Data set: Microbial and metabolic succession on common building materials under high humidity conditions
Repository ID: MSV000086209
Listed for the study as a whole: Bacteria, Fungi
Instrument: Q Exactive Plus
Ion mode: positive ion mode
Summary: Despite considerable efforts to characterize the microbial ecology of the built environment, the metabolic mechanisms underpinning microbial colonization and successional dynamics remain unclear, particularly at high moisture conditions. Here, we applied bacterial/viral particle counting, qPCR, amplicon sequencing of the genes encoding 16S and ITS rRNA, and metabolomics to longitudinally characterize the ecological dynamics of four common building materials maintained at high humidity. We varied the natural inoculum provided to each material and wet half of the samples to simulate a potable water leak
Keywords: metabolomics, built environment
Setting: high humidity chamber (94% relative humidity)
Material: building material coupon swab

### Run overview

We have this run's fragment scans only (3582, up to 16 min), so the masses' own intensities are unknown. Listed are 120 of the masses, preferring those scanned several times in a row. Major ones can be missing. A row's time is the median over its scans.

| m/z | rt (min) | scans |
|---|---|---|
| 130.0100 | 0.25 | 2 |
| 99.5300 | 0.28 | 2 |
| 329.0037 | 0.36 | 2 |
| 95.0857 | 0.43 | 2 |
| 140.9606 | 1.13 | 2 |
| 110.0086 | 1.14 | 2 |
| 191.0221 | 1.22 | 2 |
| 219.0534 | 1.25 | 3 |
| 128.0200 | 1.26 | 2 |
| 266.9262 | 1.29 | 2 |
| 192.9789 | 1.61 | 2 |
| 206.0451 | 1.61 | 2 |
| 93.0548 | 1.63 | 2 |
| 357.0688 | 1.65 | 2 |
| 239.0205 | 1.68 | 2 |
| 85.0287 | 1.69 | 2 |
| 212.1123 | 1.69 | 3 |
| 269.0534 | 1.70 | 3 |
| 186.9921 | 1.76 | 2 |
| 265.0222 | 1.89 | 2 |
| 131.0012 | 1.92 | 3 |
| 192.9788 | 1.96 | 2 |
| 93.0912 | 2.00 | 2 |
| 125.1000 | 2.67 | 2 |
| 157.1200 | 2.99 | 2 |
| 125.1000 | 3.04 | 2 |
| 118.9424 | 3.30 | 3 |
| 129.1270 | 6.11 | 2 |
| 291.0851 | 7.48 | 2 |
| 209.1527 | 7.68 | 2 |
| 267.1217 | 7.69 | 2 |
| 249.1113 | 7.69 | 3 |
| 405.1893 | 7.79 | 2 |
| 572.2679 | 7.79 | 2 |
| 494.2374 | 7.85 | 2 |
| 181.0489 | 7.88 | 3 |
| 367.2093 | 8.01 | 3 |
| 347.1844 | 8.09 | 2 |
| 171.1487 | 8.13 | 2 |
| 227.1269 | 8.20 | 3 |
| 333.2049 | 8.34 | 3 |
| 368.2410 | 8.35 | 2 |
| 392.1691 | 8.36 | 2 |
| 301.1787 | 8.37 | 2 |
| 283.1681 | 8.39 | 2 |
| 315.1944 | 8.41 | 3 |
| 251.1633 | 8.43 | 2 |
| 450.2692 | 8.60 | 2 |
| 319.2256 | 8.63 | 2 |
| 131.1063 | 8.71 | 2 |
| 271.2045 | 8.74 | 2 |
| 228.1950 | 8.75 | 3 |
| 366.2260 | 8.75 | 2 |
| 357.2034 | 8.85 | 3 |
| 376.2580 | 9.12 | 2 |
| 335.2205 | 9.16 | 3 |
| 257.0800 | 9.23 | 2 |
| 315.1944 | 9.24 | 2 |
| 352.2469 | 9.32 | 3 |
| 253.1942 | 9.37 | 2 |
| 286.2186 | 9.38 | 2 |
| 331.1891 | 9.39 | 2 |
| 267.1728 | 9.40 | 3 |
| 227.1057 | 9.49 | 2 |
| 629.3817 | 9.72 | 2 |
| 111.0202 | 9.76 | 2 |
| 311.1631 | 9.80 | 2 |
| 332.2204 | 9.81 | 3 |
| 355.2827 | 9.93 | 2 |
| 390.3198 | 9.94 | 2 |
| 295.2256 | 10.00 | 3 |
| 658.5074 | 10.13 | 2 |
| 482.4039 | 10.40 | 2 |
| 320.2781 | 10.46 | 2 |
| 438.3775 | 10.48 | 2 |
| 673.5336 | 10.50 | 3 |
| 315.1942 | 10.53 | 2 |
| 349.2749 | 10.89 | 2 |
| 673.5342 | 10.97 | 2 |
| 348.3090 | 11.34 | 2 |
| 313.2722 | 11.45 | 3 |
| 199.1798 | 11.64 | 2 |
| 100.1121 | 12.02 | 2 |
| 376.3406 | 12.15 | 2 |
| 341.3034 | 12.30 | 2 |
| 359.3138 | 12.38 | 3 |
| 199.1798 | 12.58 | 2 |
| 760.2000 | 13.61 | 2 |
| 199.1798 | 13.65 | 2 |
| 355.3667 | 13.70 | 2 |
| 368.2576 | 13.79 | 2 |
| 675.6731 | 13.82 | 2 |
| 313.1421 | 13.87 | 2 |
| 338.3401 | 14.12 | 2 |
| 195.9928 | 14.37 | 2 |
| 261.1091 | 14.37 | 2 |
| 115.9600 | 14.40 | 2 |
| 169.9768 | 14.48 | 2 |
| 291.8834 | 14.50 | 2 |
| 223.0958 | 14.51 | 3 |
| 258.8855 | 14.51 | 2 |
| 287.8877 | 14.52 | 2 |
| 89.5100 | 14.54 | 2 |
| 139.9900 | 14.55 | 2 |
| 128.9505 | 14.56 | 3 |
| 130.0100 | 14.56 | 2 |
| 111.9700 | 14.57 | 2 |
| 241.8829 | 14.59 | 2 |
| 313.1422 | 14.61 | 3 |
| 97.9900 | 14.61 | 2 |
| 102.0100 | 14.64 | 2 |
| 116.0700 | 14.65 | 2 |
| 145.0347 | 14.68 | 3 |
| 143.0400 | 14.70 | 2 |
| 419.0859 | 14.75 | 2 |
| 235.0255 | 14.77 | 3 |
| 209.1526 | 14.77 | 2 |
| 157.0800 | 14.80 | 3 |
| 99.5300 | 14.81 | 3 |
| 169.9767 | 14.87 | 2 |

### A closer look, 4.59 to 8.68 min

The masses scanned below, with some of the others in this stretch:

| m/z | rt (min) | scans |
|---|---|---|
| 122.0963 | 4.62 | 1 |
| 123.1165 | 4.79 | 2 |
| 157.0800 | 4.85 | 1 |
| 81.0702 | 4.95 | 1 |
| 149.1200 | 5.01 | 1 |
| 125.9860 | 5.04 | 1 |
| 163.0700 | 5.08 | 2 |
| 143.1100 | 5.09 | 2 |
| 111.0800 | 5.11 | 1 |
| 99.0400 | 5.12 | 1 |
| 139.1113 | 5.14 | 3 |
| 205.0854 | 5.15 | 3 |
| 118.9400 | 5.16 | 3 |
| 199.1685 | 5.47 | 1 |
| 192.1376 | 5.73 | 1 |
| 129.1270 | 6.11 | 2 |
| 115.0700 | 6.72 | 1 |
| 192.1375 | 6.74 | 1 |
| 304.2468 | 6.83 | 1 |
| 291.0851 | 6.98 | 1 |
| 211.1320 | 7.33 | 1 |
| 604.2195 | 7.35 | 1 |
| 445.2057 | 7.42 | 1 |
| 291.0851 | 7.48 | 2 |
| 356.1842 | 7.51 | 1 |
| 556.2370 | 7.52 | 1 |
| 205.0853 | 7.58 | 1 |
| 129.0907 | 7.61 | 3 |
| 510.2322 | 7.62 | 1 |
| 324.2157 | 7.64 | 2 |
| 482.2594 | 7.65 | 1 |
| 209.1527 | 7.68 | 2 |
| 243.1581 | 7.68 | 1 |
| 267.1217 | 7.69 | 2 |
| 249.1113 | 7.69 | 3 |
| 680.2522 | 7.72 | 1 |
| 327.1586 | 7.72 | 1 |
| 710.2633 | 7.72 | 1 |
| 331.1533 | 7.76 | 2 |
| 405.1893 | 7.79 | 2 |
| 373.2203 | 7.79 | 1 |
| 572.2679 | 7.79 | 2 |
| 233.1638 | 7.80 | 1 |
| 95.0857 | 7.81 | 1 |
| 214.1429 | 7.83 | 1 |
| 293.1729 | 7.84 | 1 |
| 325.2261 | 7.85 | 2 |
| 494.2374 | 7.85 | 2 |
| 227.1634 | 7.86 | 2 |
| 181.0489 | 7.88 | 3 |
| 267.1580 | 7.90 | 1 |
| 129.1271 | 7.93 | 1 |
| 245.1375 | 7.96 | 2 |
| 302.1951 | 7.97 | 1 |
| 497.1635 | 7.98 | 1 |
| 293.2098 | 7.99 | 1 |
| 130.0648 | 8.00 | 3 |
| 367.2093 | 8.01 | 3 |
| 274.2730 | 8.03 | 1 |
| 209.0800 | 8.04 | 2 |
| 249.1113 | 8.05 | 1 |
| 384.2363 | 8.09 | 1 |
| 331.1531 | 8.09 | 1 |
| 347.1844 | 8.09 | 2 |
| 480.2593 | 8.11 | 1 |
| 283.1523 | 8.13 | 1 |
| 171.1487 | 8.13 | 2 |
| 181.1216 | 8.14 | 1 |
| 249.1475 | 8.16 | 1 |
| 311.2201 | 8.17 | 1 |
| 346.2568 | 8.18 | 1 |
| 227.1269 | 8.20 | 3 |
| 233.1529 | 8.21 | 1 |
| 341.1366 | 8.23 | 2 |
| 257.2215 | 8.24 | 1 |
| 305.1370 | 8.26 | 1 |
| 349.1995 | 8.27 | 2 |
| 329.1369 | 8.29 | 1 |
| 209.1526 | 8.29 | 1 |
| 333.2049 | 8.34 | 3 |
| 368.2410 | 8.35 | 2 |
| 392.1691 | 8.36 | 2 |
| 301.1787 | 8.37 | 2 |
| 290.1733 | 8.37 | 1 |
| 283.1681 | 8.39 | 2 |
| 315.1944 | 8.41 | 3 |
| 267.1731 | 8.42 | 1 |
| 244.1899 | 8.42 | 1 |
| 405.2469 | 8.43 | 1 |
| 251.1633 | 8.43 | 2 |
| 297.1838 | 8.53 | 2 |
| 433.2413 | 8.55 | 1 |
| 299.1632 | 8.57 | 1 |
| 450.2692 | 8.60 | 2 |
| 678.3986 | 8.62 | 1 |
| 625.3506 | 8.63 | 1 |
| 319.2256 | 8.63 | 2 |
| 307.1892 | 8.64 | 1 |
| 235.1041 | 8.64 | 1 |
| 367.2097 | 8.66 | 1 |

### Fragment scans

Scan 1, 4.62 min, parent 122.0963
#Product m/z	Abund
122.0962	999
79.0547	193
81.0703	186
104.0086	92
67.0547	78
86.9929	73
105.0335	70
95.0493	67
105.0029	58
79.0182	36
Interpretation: Composition C8H12N+; not identified further.
Peak formulas, by exact mass: 67.0547 C5H7+ | 79.0547 C6H7+ | 81.0703 C6H9+ | 122.0962 C8H12N+ precursor

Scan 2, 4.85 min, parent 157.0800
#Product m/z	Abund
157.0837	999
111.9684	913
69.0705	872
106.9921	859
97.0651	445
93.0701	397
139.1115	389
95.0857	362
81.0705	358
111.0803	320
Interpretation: Low-mass fragments fit 95.0857 C7H11+, 93.0701 C7H9+, 81.0705 C6H9+, 69.0705 C5H9+. No confident formula. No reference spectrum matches.

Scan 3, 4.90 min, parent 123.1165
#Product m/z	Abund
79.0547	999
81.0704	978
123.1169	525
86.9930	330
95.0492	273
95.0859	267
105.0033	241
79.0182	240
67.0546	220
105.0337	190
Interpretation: Composition C9H15+; not identified further. May be an in-source fragment.
Peak formulas, by exact mass: 67.0546 C5H7+ | 79.0547 C6H7+ | 81.0704 C6H9+ | 95.0859 C7H11+ | 123.1169 C9H15+ precursor

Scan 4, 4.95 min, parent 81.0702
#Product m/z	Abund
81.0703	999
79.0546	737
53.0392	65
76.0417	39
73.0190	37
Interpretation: Best ion formula, uncertain: C6H9+.

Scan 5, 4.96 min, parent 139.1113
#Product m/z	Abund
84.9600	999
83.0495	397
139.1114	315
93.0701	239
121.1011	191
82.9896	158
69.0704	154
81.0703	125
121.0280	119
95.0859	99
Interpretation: Composition C9H15O+; not identified further.

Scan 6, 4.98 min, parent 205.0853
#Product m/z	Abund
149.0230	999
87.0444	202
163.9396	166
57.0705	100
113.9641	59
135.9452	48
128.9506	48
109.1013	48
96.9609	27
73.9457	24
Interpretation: Composition C12H13O3+; not identified further. A better scan would help confirm this.
Ranked candidates for C12H14O4 [M+H-H2O]+: Diethyl phthalate, CCOC(=O)c1ccccc1C(=O)OCC: 0.10 | Monobutyl phthalate, CCCCOC(=O)c1ccccc1C(=O)O: 0.07 | not listed: 0.83
Peak formulas, by exact mass: 57.0705 C4H9+ | 87.0444 C4H7O2+ | 149.0230 C8H5O3+

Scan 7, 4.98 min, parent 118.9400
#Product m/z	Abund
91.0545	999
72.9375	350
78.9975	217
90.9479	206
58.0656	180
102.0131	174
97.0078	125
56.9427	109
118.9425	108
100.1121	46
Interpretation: No confident formula. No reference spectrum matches.

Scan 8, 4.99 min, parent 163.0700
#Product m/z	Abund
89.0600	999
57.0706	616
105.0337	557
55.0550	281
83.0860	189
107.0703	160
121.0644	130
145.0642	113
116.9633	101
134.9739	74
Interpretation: Low-mass fragments fit 107.0703 C4H11O3+, 89.0600 C4H9O2+. Often a marker: 89.0600 (polyethylene glycol unit); isomers are possible. No confident formula. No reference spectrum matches.

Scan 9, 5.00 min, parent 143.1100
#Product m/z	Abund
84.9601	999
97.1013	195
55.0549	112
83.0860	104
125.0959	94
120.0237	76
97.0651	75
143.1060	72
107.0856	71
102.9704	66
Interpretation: No confident formula. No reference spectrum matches.

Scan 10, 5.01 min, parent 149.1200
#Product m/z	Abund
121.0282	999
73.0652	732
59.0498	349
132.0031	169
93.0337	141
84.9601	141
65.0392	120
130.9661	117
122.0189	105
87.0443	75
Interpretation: No confident formula. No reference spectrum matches.

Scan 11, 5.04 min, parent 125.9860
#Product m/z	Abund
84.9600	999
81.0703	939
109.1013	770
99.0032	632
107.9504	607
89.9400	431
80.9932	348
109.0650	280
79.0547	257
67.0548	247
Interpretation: No confident formula. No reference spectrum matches.

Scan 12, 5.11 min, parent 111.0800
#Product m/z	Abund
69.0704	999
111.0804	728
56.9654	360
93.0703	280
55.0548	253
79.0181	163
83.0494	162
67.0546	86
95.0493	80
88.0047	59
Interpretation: Composition C7H11O+; not identified further.
Ranked candidates for C7H10O [M+H]+: 4-methylhexa-3,5-dien-2-one, C=CC(C)=CC(C)=O: 0.05 | hepta-3,5-dien-2-one, CC=CC=CC(C)=O: 0.05 | not listed: 0.90
Peak formulas, by exact mass: 55.0548 C4H7+ | 67.0546 C5H7+ | 69.0704 C5H9+ | 83.0494 C5H7O+ | 93.0703 C7H9+ | 95.0493 C6H7O+ | 111.0804 C7H11O+ precursor

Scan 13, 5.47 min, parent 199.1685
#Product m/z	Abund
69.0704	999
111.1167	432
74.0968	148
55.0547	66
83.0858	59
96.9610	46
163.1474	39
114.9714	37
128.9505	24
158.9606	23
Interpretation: Composition C12H23O2+; not identified further.
Peak formulas, by exact mass: 55.0547 C4H7+ | 69.0704 C5H9+ | 83.0858 C6H11+ | 111.1167 C8H15+

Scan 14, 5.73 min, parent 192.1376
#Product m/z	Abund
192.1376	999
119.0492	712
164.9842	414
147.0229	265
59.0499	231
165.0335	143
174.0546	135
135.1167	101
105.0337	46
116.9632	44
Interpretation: Composition C12H18NO+; not identified further.
Peak formulas, by exact mass: 59.0499 C3H7O+ | 105.0337 C7H5O+ | 119.0492 C8H7O+ | 135.1167 C10H15+ | 192.1376 C12H18NO+ precursor

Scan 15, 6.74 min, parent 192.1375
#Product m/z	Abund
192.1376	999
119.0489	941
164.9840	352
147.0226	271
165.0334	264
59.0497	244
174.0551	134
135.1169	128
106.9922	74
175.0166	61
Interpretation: Composition C12H18NO+; not identified further. Likely class: Benzene and substituted derivatives.
Peak formulas, by exact mass: 59.0497 C3H7O+ | 119.0489 C8H7O+ | 135.1169 C10H15+ | 192.1376 C12H18NO+ precursor

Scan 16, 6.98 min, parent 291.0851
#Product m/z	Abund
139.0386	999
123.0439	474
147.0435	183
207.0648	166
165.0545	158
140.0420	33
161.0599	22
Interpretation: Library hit: epicatechin; C15H14O6; [M+H]+; Oc1cc(O)c2c(c1)OC(c1ccc(O)c(O)c1)C(O)C2. The spectrum does not separate it from 3`,4,4`,5,7-Pentahydroxyflavan (Oc1cc(O)c2c(c1)OC(c1ccc(O)c(O)c1)CC2O).
Peak formulas, by exact mass: 123.0439 C7H7O2+ | 139.0386 C7H7O3+ | 147.0435 C9H7O2+ | 161.0599 C10H9O2+ | 165.0545 C9H9O3+ | 207.0648 C11H11O4+

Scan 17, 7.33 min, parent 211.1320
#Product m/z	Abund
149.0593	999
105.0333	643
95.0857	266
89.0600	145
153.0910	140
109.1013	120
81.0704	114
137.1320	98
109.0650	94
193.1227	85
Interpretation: Composition C12H19O3+; not identified further.
Peak formulas, by exact mass: 81.0704 C6H9+ | 95.0857 C7H11+ | 105.0333 C7H5O+ | 109.0650 C7H9O+ | 109.1013 C8H13+ | 137.1320 C10H17+ | 149.0593 C9H9O2+ | 153.0910 C9H13O2+ | 193.1227 C12H17O2+

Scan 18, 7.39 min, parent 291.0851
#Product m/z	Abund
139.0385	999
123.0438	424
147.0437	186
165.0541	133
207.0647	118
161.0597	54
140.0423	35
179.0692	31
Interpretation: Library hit: epicatechin; C15H14O6; [M+H]+; Oc1cc(O)c2c(c1)OC(c1ccc(O)c(O)c1)C(O)C2. Ambiguous: 3`,4,4`,5,7-Pentahydroxyflavan (Oc1cc(O)c2c(c1)OC(c1ccc(O)c(O)c1)CC2O) fits too.
Peak formulas, by exact mass: 123.0438 C7H7O2+ | 139.0385 C7H7O3+ | 147.0437 C9H7O2+ | 161.0597 C10H9O2+ | 165.0541 C9H9O3+ | 179.0692 C10H11O3+ | 207.0647 C11H11O4+

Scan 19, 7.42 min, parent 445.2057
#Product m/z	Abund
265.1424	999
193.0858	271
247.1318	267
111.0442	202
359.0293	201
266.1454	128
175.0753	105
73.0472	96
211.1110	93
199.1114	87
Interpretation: C21H32O10, [M+H]+: OC(=O)C=C(C)C=CC1(O)C2(C)COC1(C)CC(OC1OC(CO)C(O)C(O)C1O)C2 or an isomer (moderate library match).
Peak formulas, by exact mass: 111.0442 C6H7O2+ | 193.0858 C11H13O3+ | 199.1114 C14H15O+ | 211.1110 C15H15O+ | 247.1318 C15H19O3+ | 265.1424 C15H21O4+

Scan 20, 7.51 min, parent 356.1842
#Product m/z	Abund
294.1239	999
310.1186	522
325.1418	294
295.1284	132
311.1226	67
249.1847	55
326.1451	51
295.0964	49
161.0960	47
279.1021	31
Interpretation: C21H25NO4, seen as [M+H]+. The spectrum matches Glaucine, COc1cc2c(cc1OC)-c1c(OC)c(OC)cc3c1C(C2)N(C)CC3 (MSI level 2). No standard was run, so an isomer is possible.
Peak formulas, by exact mass: 279.1021 C18H15O3+ | 294.1239 C19H18O3+• | 310.1186 C19H18O4+• | 325.1418 C20H21O4+

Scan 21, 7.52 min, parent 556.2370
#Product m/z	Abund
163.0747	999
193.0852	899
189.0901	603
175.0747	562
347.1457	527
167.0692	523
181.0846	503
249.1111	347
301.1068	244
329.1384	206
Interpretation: Ion C26H38NO12+, likely [M+NH4]+ of C26H34O12; structure open.
Peak formulas, by exact mass: 163.0747 C10H11O2+ | 167.0692 C9H11O3+ | 175.0747 C11H11O2+ | 181.0846 C10H13O3+ | 189.0901 C12H13O2+ | 193.0852 C11H13O3+ | 249.1111 C14H17O4+ | 301.1068 C17H17O5+ | 329.1384 C19H21O5+

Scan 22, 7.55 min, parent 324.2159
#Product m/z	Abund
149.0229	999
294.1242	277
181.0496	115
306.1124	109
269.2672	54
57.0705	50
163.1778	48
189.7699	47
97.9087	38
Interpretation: Ion C18H30NO4+, likely [M+NH4]+ of C18H26O4; structure open. Likely class: Benzene and substituted derivatives.
Peak formulas, by exact mass: 57.0705 C4H9+ | 149.0229 C8H5O3+ | 181.0496 C9H9O4+

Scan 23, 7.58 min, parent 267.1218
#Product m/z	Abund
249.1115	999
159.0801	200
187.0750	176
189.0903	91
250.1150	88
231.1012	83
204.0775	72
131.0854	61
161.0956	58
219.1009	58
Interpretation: Ion C14H19O5+, likely [M+H]+ of C14H18O5; structure open.
Peak formulas, by exact mass: 131.0854 C10H11+ | 159.0801 C11H11O+ | 161.0956 C11H13O+ | 187.0750 C12H11O2+ | 189.0903 C12H13O2+ | 219.1009 C13H15O3+ | 231.1012 C14H15O3+ | 249.1115 C14H17O4+

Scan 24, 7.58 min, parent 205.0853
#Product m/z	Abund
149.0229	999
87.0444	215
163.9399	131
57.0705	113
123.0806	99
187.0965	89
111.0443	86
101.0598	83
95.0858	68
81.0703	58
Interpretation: Composition C12H13O3+; not identified further.
Peak formulas, by exact mass: 57.0705 C4H9+ | 81.0703 C6H9+ | 87.0444 C4H7O2+ | 101.0598 C5H9O2+ | 111.0443 C6H7O2+ | 123.0806 C8H11O+ | 149.0229 C8H5O3+

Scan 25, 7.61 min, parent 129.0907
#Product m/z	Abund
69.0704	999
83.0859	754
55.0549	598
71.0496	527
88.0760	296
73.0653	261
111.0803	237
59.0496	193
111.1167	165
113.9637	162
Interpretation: Ion C7H13O2+, likely [M+H]+ of C7H12O2; structure open.
Peak formulas, by exact mass: 55.0549 C4H7+ | 59.0496 C3H7O+ | 69.0704 C5H9+ | 71.0496 C4H7O+ | 73.0653 C4H9O+ | 83.0859 C6H11+ | 111.0803 C7H11O+

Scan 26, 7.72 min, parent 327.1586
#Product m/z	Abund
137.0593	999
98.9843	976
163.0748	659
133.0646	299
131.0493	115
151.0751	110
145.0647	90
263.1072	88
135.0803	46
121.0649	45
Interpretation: Composition C20H23O4+; not identified further.
Peak formulas, by exact mass: 121.0649 C8H9O+ | 131.0493 C9H7O+ | 133.0646 C9H9O+ | 135.0803 C9H11O+ | 137.0593 C8H9O2+ | 145.0647 C10H9O+ | 151.0751 C9H11O2+ | 163.0748 C10H11O2+ | 263.1072 C18H15O2+

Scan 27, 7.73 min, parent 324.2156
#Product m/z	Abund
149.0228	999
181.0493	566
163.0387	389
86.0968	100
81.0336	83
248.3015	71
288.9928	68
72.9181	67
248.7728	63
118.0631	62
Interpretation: Composition C18H30NO4+; not identified further.
Peak formulas, by exact mass: 81.0336 C5H5O+ | 149.0228 C8H5O3+ | 163.0387 C9H7O3+ | 181.0493 C9H9O4+

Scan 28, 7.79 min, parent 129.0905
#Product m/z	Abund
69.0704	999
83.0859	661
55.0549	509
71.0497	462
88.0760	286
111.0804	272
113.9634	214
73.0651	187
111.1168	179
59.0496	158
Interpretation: Ion C7H13O2+, likely [M+H]+ of C7H12O2; structure open.
Peak formulas, by exact mass: 55.0549 C4H7+ | 59.0496 C3H7O+ | 69.0704 C5H9+ | 71.0497 C4H7O+ | 73.0651 C4H9O+ | 83.0859 C6H11+ | 111.0804 C7H11O+

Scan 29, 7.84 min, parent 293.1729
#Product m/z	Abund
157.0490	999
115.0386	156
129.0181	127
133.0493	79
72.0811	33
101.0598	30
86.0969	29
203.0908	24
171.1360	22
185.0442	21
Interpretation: Best ion formula, uncertain: C17H25O4+. A better scan would help confirm this.
Ranked candidates for C17H24O4 [M+H]+: Aquilarabietic acid K, CC1(C(=O)O)CCCC2(C)C3CCC(=O)CC3C(=O)CC12: 0.15 | CC1(C(=O)O)CCCC2(C)C1CCC13OC1C(=O)CCC23: 0.03 | not listed: 0.82
Peak formulas, by exact mass: 115.0386 C5H7O3+ | 129.0181 C5H5O4+ | 133.0493 C5H9O4+ | 157.0490 C7H9O4+

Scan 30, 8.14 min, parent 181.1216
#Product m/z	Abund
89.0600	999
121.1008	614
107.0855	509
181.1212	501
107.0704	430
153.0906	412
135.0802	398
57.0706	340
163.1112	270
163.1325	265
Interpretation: Ion C11H17O2+, likely [M+H]+ of C11H16O2; structure open.
Ranked candidates for C11H16O2 [M+H]+: Dihydroactinidiolide, CC1(C)CCCC2(C)OC(=O)C=C12: 0.05 | CC1=C(C)C2(C)CC(=O)OC2(C)C1: 0.05 | not listed: 0.90
Peak formulas, by exact mass: 57.0706 C4H9+ | 107.0855 C8H11+ | 121.1008 C9H13+ | 135.0802 C9H11O+ | 153.0906 C9H13O2+ | 163.1112 C11H15O+ | 181.1212 C11H17O2+ precursor

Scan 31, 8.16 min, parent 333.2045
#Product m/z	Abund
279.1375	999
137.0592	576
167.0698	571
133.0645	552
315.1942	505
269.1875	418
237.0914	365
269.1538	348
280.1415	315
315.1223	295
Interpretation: Ion C20H29O4+, likely [M+H]+ of C20H28O4; structure open.
Peak formulas, by exact mass: 133.0645 C9H9O+ | 137.0592 C8H9O2+ | 167.0698 C9H11O3+ | 269.1538 C18H21O2+ | 315.1942 C20H27O3+

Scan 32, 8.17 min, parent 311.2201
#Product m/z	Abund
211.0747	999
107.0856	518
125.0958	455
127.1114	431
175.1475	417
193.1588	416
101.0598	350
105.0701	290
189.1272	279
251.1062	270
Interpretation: Composition C18H31O4+; not identified further. A better scan would help confirm this.
Peak formulas, by exact mass: 101.0598 C5H9O2+ | 105.0701 C8H9+ | 107.0856 C8H11+ | 125.0958 C8H13O+ | 127.1114 C8H15O+ | 175.1475 C13H19+ | 193.1588 C13H21O+

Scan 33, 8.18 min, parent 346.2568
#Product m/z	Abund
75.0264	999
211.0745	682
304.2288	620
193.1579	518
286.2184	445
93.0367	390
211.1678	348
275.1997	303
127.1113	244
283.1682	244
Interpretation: No confident formula. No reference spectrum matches.

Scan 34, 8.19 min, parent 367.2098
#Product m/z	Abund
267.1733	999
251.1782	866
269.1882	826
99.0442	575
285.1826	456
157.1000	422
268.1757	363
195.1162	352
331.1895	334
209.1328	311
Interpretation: Ion C20H31O6+, likely [M+H]+ of C20H30O6; structure open.
Peak formulas, by exact mass: 99.0442 C5H7O2+ | 157.1000 C12H13+ | 195.1162 C15H15+ | 251.1782 C19H23+ | 267.1733 C19H23O+ | 269.1882 C19H25O+ | 285.1826 C19H25O2+ | 331.1895 C20H27O4+

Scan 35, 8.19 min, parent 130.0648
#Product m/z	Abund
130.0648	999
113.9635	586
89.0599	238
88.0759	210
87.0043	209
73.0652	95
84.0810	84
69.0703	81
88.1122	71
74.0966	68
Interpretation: Best ion formula, uncertain: C9H8N+. This spectrum alone may not be enough to confirm it.

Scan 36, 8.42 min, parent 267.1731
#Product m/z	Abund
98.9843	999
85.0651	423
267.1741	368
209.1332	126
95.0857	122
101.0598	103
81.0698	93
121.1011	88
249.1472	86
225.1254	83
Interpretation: Best ion formula, uncertain: C19H23O+. May be an in-source fragment. Some main peaks are unassigned, so the spectrum may be mixed.

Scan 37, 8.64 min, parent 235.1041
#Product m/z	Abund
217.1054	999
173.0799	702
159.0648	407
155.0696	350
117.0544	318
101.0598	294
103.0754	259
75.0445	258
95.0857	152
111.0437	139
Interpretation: Low-mass fragments fit 117.0544 C5H9O3+, 95.0857 C7H11+, 75.0445 C3H7O2+. No confident formula. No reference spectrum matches.

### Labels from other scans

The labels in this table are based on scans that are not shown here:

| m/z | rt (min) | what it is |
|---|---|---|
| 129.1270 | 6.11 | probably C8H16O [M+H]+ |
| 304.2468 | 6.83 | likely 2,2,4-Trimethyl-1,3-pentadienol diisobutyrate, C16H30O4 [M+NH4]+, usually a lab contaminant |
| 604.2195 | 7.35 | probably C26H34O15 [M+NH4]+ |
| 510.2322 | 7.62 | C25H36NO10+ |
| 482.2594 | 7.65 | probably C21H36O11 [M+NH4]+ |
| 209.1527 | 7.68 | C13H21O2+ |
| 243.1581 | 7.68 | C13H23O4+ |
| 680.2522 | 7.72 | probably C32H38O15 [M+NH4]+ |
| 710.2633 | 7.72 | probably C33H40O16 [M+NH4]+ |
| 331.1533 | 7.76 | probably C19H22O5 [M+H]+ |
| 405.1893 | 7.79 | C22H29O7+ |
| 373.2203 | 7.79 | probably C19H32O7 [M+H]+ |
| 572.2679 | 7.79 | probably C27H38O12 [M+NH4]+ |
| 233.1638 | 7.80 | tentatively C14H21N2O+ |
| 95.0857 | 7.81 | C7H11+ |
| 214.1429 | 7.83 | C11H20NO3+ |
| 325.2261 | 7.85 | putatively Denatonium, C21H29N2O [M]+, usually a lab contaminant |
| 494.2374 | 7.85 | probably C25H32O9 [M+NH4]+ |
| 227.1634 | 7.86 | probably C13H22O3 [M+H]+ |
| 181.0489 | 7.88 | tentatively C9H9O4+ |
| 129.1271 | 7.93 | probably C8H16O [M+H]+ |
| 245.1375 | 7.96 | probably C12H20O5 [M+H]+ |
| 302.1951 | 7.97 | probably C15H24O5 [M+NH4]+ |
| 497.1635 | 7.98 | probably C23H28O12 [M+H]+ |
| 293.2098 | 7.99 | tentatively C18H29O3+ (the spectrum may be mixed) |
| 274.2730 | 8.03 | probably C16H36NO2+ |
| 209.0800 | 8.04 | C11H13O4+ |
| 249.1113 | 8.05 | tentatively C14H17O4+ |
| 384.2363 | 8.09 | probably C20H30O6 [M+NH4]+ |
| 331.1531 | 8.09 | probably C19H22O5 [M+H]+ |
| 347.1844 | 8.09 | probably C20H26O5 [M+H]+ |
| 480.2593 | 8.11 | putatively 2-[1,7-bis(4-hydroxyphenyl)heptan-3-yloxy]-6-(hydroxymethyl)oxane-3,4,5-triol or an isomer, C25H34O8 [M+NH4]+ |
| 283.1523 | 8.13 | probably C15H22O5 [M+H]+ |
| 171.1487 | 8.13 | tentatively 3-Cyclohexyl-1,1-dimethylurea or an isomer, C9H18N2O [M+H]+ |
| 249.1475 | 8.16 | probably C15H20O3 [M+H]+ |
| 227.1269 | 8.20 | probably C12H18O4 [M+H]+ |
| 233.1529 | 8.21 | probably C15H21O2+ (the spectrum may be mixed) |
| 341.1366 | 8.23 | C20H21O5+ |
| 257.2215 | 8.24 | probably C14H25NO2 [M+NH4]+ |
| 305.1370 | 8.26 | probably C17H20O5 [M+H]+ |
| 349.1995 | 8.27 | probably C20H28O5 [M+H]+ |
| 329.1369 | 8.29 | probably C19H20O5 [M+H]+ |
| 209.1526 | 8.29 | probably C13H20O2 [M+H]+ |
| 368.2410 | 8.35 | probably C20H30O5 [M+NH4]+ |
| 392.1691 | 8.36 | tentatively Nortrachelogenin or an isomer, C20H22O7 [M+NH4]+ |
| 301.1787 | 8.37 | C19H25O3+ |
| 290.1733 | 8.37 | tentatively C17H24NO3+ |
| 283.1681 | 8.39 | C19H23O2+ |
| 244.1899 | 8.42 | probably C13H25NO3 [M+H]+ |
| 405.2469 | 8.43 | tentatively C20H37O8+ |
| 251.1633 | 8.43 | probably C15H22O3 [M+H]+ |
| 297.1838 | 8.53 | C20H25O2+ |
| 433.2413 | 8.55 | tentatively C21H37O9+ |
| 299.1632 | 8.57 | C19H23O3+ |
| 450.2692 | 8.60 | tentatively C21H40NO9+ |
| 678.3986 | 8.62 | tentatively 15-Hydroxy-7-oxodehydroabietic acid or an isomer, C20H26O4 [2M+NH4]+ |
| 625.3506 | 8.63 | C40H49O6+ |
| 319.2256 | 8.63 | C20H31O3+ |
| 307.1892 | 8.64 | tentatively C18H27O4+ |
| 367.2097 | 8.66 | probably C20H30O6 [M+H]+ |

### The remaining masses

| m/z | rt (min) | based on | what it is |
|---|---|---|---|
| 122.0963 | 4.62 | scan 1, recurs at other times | C8H12N+ (perhaps background, or a peak's tail) |
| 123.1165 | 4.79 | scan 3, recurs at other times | probably C9H15+ (perhaps background, or a peak's tail) |
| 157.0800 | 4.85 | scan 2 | no label |
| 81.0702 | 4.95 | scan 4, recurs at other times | tentatively C6H9+ (perhaps background, or a peak's tail) |
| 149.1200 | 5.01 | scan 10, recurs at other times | no label (perhaps background, or a peak's tail) |
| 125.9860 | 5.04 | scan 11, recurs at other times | no label (perhaps background, or a peak's tail) |
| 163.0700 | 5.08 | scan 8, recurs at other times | no label (perhaps background, or a peak's tail) |
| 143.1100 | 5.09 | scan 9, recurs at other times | no label (perhaps background, or a peak's tail) |
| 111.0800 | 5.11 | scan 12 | C7H11O+ |
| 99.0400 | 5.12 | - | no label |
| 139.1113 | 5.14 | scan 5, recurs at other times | probably C9H15O+ (perhaps background, or a peak's tail) |
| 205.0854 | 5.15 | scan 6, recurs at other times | probably C12H13O3+ (perhaps background, or a peak's tail) |
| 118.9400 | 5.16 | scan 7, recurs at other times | no label (perhaps background, or a peak's tail) |
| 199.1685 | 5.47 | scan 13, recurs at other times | C12H23O2+ (perhaps background, or a peak's tail) |
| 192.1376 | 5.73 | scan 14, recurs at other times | C12H18NO+ (perhaps background, or a peak's tail) |
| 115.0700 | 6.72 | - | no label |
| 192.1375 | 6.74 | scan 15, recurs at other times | C12H18NO+ (perhaps background, or a peak's tail) |
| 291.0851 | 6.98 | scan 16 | putatively epicatechin or an isomer, C15H14O6 [M+H]+ |
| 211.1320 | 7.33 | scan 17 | C12H19O3+ |
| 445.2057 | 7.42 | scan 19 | tentatively CC(C=CC1(O)C2(C)COC1(C)CC(OC1OC(CO)C(O)C(O)C1O)C2)=CC(=O)O or an isomer, C21H32O10 [M+H]+ |
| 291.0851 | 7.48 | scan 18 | putatively epicatechin or an isomer, C15H14O6 [M+H]+ |
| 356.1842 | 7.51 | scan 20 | putatively Glaucine, C21H25NO4 [M+H]+ |
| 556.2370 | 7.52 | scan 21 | probably C26H34O12 [M+NH4]+ |
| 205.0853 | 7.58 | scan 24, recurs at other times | C12H13O3+ (perhaps background, or a peak's tail) |
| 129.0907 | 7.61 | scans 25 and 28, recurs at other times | probably C7H12O2 [M+H]+ (perhaps background, or a peak's tail) |
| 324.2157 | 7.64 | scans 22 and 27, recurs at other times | probably C18H26O4 [M+NH4]+ (perhaps background, or a peak's tail) |
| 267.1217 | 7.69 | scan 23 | probably C14H18O5 [M+H]+ |
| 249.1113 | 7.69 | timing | probably [M+H-H2O]+ of the molecule that gives 267.1217 (C14H18O5) |
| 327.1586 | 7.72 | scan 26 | C20H23O4+ |
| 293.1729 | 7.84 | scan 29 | tentatively C17H25O4+ |
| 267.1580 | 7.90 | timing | probably [M+H-H2O]+ of the molecule that gives 302.1951 (C15H24O5) |
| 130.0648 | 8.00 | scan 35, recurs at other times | tentatively C9H8N+ (perhaps background, or a peak's tail) |
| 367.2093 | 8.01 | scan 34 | probably C20H30O6 [M+H]+ |
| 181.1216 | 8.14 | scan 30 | probably C11H16O2 [M+H]+ |
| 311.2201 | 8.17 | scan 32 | probably C18H31O4+ |
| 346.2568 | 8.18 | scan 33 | no label |
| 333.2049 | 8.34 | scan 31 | probably C20H28O4 [M+H]+ |
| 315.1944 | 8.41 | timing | probably [M+H-H2O]+ of the molecule that gives 333.2049 (C20H28O4) |
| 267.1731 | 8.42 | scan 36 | tentatively C19H23O+ (the spectrum may be mixed) |
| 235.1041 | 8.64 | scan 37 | no label |

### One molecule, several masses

- At 7.69 min, 2 masses probably come from one molecule, C14H18O5: 267.1217 [M+H]+ and 249.1113 [M+H-H2O]+.
- At 7.97 min, 2 masses probably come from one molecule, C15H24O5: 302.1951 [M+NH4]+ and 267.1580 [M+H-H2O]+.
- At 8.34 min, 2 masses probably come from one molecule, C20H28O4: 333.2049 [M+H]+ and 315.1944 [M+H-H2O]+.